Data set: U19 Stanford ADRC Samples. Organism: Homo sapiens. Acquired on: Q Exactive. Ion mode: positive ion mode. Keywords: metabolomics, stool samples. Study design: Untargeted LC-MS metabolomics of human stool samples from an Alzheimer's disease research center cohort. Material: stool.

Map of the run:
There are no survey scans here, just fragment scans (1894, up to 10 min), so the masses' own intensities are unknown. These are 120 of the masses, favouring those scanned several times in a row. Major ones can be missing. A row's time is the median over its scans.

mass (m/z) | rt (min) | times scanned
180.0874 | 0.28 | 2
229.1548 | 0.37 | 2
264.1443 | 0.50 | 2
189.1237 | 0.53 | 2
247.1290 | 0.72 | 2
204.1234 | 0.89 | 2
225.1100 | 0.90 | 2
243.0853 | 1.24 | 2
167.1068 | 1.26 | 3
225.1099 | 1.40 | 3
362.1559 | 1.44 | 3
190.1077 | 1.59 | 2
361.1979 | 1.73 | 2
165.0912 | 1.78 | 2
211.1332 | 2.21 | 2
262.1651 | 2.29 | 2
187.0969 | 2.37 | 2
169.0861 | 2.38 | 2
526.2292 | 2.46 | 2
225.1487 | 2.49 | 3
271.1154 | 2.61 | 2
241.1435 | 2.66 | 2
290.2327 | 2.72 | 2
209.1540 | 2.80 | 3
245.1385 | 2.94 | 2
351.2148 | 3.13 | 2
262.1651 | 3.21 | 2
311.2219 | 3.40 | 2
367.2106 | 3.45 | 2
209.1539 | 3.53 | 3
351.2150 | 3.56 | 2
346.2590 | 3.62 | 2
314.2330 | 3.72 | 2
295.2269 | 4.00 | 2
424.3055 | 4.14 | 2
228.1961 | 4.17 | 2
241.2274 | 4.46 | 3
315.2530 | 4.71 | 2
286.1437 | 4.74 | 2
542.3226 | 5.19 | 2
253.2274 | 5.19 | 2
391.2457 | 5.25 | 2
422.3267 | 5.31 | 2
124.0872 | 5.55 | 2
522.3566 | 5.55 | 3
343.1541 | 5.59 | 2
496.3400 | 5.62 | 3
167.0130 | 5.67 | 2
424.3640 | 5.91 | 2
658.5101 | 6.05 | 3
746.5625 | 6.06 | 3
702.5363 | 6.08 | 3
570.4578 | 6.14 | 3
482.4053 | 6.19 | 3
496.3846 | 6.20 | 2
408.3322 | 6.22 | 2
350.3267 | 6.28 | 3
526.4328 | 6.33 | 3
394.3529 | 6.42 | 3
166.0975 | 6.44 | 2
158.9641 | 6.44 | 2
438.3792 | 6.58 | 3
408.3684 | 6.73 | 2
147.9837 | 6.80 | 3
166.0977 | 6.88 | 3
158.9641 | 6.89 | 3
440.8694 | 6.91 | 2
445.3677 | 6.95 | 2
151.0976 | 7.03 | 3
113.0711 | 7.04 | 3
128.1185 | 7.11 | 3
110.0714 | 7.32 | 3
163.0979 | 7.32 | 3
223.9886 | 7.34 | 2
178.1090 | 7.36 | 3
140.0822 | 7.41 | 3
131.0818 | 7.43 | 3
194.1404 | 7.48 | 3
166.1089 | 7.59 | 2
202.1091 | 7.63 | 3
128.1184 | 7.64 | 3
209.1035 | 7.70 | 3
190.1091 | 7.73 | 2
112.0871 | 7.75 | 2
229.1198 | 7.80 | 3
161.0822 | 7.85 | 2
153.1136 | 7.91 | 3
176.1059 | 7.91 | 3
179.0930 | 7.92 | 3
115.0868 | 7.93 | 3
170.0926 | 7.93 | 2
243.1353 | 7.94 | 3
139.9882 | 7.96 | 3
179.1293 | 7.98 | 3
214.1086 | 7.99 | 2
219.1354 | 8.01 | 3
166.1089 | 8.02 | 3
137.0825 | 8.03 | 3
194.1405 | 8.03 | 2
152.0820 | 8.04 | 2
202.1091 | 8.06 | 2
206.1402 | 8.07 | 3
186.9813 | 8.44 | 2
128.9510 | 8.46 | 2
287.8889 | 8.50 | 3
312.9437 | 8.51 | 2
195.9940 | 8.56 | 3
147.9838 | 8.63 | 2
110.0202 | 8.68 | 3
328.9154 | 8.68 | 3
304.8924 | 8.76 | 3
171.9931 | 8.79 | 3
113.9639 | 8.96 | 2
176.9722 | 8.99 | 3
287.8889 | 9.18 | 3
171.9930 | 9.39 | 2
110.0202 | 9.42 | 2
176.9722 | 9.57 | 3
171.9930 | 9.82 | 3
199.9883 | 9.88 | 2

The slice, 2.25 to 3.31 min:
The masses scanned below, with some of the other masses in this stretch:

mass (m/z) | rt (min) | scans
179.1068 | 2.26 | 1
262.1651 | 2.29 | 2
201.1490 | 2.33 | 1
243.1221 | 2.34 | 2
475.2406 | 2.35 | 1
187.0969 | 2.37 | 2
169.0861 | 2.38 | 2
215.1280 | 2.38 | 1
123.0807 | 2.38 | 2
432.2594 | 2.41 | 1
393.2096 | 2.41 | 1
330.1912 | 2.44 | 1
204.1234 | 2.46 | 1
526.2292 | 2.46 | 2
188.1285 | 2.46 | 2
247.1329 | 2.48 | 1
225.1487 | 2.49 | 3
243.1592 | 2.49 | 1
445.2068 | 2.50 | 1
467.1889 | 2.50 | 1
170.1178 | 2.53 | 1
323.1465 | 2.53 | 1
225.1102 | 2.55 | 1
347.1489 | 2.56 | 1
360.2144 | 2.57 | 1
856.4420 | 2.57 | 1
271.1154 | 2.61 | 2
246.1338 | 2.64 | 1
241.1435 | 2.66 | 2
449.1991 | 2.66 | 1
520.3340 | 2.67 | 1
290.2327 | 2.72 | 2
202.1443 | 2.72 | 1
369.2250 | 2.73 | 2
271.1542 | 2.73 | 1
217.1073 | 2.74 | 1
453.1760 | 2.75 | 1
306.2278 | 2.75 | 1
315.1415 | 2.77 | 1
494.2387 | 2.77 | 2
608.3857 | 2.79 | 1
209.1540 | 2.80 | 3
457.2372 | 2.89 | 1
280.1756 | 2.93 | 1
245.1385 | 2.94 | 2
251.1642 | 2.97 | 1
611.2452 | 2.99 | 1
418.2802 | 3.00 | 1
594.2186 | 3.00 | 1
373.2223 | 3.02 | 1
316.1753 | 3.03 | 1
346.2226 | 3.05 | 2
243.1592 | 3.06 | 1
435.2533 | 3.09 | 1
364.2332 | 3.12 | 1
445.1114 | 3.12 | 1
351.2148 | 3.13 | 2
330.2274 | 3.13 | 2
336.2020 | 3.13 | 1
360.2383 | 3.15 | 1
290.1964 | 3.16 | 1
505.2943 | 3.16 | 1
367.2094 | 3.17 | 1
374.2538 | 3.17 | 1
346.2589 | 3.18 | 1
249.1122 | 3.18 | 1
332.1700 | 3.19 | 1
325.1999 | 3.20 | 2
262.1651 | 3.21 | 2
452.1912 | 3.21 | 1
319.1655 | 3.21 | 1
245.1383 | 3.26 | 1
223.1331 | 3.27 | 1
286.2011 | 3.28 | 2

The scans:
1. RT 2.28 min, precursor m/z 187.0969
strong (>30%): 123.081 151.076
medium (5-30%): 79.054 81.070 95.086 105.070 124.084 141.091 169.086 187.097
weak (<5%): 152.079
Composition C9H15O4+; not identified further. Confidence 1.00.

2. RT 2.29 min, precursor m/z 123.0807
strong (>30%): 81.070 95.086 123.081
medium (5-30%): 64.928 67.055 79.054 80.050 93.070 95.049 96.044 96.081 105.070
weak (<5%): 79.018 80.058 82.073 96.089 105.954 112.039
Composition C8H11O+; not identified further. Confidence 1.00.

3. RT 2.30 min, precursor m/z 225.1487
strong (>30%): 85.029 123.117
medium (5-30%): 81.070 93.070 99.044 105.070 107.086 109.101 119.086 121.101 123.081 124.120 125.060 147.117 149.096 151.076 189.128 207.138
Composition C13H21O3+; not identified further. Confidence 1.00.

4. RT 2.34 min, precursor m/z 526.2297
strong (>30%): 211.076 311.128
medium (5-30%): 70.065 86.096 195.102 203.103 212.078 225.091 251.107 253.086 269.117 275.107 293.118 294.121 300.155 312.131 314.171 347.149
Composition C25H36NO11+; not identified further. Confidence 0.99. Likely class: Diarylheptanoids.

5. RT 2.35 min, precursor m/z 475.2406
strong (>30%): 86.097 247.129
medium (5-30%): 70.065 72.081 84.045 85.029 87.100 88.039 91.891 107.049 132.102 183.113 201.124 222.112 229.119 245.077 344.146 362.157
C20H35N4O9+; most likely C20H34N4O9 as [M+H]+. No structure assigned. Confidence 0.94.

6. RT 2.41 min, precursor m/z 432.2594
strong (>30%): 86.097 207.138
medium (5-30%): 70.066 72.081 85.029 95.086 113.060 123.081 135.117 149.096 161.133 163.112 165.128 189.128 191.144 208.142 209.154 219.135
Composition C21H38NO8+; not identified further. Confidence 0.99.

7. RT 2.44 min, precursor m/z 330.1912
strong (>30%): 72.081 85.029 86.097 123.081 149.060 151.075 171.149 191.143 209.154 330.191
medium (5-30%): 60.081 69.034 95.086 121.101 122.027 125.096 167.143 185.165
CAR 9:2;O2, C16H27NO6, [M+H]+; acylcarnitine by its class-specific fragments.

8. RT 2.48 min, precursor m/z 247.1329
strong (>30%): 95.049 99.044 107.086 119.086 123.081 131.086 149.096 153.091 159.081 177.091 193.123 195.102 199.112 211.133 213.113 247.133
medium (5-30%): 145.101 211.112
Composition C15H19O3+; not identified further. Confidence 1.00.

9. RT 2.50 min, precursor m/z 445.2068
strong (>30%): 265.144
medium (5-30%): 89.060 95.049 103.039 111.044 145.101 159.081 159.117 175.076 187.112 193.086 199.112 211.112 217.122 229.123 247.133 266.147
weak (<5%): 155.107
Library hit: CC(C=CC1(O)C2(C)COC1(C)CC(OC1OC(CO)C(O)C(O)C1O)C2)=CC(=O)O; C21H32O10; [M+H]+. No standard was run, so an isomer is possible. Class: Lipids and lipid-like molecules > Prenol lipids.

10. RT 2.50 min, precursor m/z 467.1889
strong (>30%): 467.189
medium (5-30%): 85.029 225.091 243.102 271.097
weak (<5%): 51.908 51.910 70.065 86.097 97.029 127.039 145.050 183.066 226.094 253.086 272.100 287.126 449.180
Elutes with scan 9, and together they fit one molecule, C21H32O10, as [M+H]+ there and [M+Na]+ here. So this ion is probably C21H32NaO10+.

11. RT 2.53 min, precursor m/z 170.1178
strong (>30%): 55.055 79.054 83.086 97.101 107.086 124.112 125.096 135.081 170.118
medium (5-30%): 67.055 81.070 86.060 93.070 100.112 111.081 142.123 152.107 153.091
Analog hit: Azelaic acid | O=C(O)CCCCCCCC(=O)O | [M+H-H2O]+ | delta -0.9840 | +HN -O. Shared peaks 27, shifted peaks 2. Ion formula C9H16NO2+. The formula is firmer than the structure.

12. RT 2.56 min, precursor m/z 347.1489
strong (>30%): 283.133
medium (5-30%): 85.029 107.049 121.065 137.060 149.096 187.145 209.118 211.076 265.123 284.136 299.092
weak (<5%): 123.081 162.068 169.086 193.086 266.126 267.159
C19H23O6+; most likely C19H22O6 as [M+H]+. No structure assigned. Confidence 0.76.

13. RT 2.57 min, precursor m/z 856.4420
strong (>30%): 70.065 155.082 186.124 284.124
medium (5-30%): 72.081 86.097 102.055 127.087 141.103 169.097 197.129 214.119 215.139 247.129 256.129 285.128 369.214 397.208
C37H62N9O14+; most likely C37H61N9O14 as [M+H]+. No structure assigned. Confidence 0.97. Likely class: Carboxylic acids and derivatives.

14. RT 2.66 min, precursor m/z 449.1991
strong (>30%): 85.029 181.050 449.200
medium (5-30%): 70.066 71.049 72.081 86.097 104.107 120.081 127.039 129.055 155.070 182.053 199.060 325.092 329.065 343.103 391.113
Fragments with one fitting formula: 129.055 C6H9O3+, 104.107 C5H14NO+, 86.097 C5H12N+, 85.029 C4H5O2+, 71.049 C4H7O+.

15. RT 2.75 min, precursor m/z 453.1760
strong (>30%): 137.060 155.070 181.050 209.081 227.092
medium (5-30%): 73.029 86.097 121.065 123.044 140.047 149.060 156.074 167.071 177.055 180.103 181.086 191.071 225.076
Composition C22H29O10+; not identified further. Confidence 1.00.

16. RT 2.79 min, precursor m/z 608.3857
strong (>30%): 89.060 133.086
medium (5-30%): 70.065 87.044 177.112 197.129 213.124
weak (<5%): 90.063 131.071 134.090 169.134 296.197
Composition C26H58NO14+; not identified further. Confidence 0.99. Likely class: Organooxygen compounds.

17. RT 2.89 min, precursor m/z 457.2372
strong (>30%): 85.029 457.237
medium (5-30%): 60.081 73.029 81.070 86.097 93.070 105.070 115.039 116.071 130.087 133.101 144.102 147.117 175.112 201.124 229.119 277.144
Formula candidates: C22H37N2O6S+ 0.63. Fragments with one fitting formula: 147.117 C11H15+, 144.102 C7H14NO2+, 130.087 C6H12NO2+, 86.097 C5H12N+, 85.029 C4H5O2+.

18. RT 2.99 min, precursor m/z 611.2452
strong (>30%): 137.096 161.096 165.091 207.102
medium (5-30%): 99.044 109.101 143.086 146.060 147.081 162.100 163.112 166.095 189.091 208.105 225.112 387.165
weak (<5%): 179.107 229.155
Tentatively CC(=CC=CCC(C)C(O)CC(=O)O)C(=O)OCC1OC(OC2(C(=O)O)CC(=O)Nc3ccccc32)C(O)C(O)C1O or a related isomer (C28H35NO13, [M+NH4]+). Confidence 0.52. Likely class: Saccharolipids.
Structure candidates for C28H35NO13 [M+NH4]+, most likely first:
CC(=CC=CCC(C)C(O)CC(=O)O)C(=O)OCC1OC(OC2(C(=O)O)CC(=O)Nc3ccccc32)C(O)C(O)C1O (40%)
something else (60%)

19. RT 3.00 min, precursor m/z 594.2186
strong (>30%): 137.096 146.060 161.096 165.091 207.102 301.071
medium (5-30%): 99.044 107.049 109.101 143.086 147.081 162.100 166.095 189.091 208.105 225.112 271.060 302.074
Appears at about the same time as scan 18, and together they fit one molecule, C28H35NO13, as [M+NH4]+ there and [M+H]+ here. [M+H]+ of C28H35NO13; probably CC(=CC=CCC(C)C(O)CC(=O)O)C(=O)OCC1OC(OC2(C(=O)O)CC(=O)Nc3ccccc32)C(O)C(O)C1O or a near isomer. Confidence 0.72.

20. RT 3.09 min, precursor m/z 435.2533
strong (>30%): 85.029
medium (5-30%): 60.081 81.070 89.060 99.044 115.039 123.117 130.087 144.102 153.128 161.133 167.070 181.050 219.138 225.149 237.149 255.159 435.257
Fragments with one fitting formula: 153.128 C10H17O+, 144.102 C7H14NO2+, 130.087 C6H12NO2+, 85.029 C4H5O2+, 60.081 C3H10N+.

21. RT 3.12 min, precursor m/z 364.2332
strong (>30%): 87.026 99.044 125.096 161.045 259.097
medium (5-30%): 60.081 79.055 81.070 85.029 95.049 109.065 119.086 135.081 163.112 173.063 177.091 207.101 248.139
Composition C17H34NO7+; not identified further. Another ion of the same compound would help confirm this. Confidence 0.95.

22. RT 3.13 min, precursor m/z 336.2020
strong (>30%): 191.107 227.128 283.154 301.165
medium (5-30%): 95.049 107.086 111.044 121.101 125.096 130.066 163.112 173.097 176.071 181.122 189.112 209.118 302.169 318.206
Composition C15H30NO7+; not identified further. Confidence 0.96.

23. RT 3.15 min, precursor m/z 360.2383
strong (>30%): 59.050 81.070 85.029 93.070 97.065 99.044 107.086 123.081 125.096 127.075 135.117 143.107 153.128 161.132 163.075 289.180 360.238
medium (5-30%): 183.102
Level 3: CAR 11:1;O2 | C18H33NO6 | [M+H]+.

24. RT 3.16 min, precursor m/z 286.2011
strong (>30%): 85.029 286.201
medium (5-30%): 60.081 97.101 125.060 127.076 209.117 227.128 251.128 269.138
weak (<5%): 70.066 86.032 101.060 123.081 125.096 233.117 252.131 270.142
acylcarnitine; CAR 8:1; C15H27NO4; [M+H]+.

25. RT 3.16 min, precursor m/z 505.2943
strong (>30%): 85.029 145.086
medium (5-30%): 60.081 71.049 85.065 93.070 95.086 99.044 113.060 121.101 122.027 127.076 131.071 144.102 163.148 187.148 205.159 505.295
Formula candidates: C24H45N2O7S+ 0.33. Fragments with one fitting formula: 145.086 C7H13O3+, 127.076 C7H11O2+, 85.029 C4H5O2+, 71.049 C4H7O+, 60.081 C3H10N+.

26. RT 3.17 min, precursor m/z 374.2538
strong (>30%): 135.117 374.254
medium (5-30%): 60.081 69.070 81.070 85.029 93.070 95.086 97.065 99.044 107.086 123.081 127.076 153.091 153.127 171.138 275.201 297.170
Level 3: CAR 12:1;O2 | C19H35NO6 | [M+H]+.

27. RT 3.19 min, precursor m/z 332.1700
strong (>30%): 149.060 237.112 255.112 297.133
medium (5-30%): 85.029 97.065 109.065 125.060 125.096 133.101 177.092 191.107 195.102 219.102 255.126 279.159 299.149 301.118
C15H26NO7+; most likely C15H22O7 as [M+NH4]+. No structure assigned. Confidence 0.96.

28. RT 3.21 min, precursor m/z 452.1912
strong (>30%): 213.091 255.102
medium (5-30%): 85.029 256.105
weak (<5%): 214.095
Ion formula probably C22H30NO9+. Another ion of the same compound would help confirm this. Confidence 0.76.

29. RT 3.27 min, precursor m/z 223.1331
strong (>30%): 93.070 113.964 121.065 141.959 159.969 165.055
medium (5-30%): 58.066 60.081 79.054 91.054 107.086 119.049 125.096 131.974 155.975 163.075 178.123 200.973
C13H19O3+; most likely C13H18O3 as [M+H]+. No structure assigned. Much of the strong signal is not assigned to this ion.

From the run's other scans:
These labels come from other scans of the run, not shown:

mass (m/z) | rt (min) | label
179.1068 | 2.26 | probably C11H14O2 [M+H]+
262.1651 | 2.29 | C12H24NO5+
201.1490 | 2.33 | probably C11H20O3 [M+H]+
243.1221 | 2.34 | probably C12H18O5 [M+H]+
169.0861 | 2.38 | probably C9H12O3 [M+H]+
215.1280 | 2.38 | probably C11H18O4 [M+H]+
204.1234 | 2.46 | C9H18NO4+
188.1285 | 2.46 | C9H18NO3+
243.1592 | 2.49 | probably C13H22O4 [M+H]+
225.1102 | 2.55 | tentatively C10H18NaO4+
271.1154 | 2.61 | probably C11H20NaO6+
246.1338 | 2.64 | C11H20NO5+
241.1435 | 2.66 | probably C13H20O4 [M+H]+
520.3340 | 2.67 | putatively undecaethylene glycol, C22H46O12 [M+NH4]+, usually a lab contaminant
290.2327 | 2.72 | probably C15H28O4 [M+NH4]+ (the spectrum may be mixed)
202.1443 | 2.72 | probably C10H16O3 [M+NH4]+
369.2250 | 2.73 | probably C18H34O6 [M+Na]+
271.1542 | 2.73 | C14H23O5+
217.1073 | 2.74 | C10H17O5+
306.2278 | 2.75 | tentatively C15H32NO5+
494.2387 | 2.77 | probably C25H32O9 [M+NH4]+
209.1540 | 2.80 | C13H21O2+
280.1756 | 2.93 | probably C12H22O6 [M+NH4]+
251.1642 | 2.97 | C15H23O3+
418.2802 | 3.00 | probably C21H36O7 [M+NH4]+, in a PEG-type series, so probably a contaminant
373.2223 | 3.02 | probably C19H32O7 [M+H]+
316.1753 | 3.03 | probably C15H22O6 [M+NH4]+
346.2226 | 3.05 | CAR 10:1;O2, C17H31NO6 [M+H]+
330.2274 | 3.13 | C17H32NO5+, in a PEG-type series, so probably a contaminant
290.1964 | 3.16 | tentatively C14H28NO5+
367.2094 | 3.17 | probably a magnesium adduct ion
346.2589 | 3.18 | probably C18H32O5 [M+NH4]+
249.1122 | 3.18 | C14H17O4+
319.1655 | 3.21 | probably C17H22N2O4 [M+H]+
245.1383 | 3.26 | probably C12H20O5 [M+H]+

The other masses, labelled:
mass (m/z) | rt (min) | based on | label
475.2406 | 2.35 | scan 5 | probably C20H34N4O9 [M+H]+
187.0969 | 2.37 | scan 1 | C9H15O4+
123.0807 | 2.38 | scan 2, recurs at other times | C8H11O+ (perhaps background, or a peak's tail)
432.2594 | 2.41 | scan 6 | C21H38NO8+
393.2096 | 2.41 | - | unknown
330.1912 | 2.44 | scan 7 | CAR 9:2;O2, C16H27NO6 [M+H]+
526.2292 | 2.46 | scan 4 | C25H36NO11+
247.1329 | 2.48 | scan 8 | C15H19O3+
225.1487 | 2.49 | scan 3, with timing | probably [M+H-H2O]+ of the molecule that gives 243.1592 (C13H22O4)
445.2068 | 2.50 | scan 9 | putatively CC(C=CC1(O)C2(C)COC1(C)CC(OC1OC(CO)C(O)C(O)C1O)C2)=CC(=O)O or an isomer, C21H32O10 [M+H]+
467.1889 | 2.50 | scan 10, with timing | probably [M+Na]+ of the molecule that gives 445.2068 (C21H32O10)
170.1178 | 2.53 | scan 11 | C9H16NO2+
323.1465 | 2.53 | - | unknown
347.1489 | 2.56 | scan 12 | probably C19H22O6 [M+H]+
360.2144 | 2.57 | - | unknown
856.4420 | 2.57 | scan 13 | probably C37H61N9O14 [M+H]+
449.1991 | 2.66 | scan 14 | unknown
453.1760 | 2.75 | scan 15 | C22H29O10+
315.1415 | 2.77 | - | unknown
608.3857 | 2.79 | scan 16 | C26H58NO14+
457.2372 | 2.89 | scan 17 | unknown
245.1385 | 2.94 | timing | probably [M+H-H2O]+ of the molecule that gives 280.1756 (C12H22O6)
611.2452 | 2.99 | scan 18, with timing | probably [M+NH4]+ of the molecule that gives 594.2186 (C28H35NO13)
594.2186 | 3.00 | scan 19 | likely CC(=CC=CCC(C)C(O)CC(=O)O)C(=O)OCC1OC(OC2(C(=O)O)CC(=O)Nc3ccccc32)C(O)C(O)C1O or an isomer, C28H35NO13 [M+H]+
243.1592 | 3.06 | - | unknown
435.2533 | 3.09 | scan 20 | unknown
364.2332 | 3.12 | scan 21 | probably C17H34NO7+
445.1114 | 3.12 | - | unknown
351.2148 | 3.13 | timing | probably [M+Na]+ of the molecule that gives 346.2589 (C18H32O5)
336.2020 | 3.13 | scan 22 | C15H30NO7+
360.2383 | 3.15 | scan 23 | CAR 11:1;O2, C18H33NO6 [M+H]+
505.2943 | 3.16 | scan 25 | unknown
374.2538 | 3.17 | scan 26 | CAR 12:1;O2, C19H35NO6 [M+H]+, though it lies in a PEG-type series
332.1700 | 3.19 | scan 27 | probably C15H22O7 [M+NH4]+
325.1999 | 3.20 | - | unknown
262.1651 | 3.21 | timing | probably [M+NH4]+ of the molecule that gives 245.1383 (C12H20O5)
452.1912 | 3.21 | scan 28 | tentatively C22H30NO9+
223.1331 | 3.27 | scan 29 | probably C13H18O3 [M+H]+ (the spectrum may be mixed)
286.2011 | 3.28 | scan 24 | CAR 8:1, C15H27NO4 [M+H]+, though it lies in a PEG-type series

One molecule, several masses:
- At 2.49 min, 2 masses probably come from one molecule, C13H22O4: 243.1592 [M+H]+ and 225.1487 [M+H-H2O]+.
- At 2.50 min, 2 masses probably come from one molecule, putatively CC(C=CC1(O)C2(C)COC1(C)CC(OC1OC(CO)C(O)C(O)C1O)C2)=CC(=O)O or an isomer (C21H32O10): 445.2068 [M+H]+ and 467.1889 [M+Na]+.
- At 2.93 min, 2 masses probably come from one molecule, C12H22O6: 280.1756 [M+NH4]+ and 245.1385 [M+H-H2O]+.
- At 3.00 min, 2 masses probably come from one molecule, likely CC(=CC=CCC(C)C(O)CC(=O)O)C(=O)OCC1OC(OC2(C(=O)O)CC(=O)Nc3ccccc32)C(O)C(O)C1O or an isomer (C28H35NO13): 594.2186 [M+H]+ and 611.2452 [M+NH4]+.
- At 3.18 min, 2 masses probably come from one molecule, C18H32O5: 346.2589 [M+NH4]+ and 351.2148 [M+Na]+.
- At 3.26 min, 2 masses probably come from one molecule, C12H20O5: 245.1383 [M+H]+ and 262.1651 [M+NH4]+.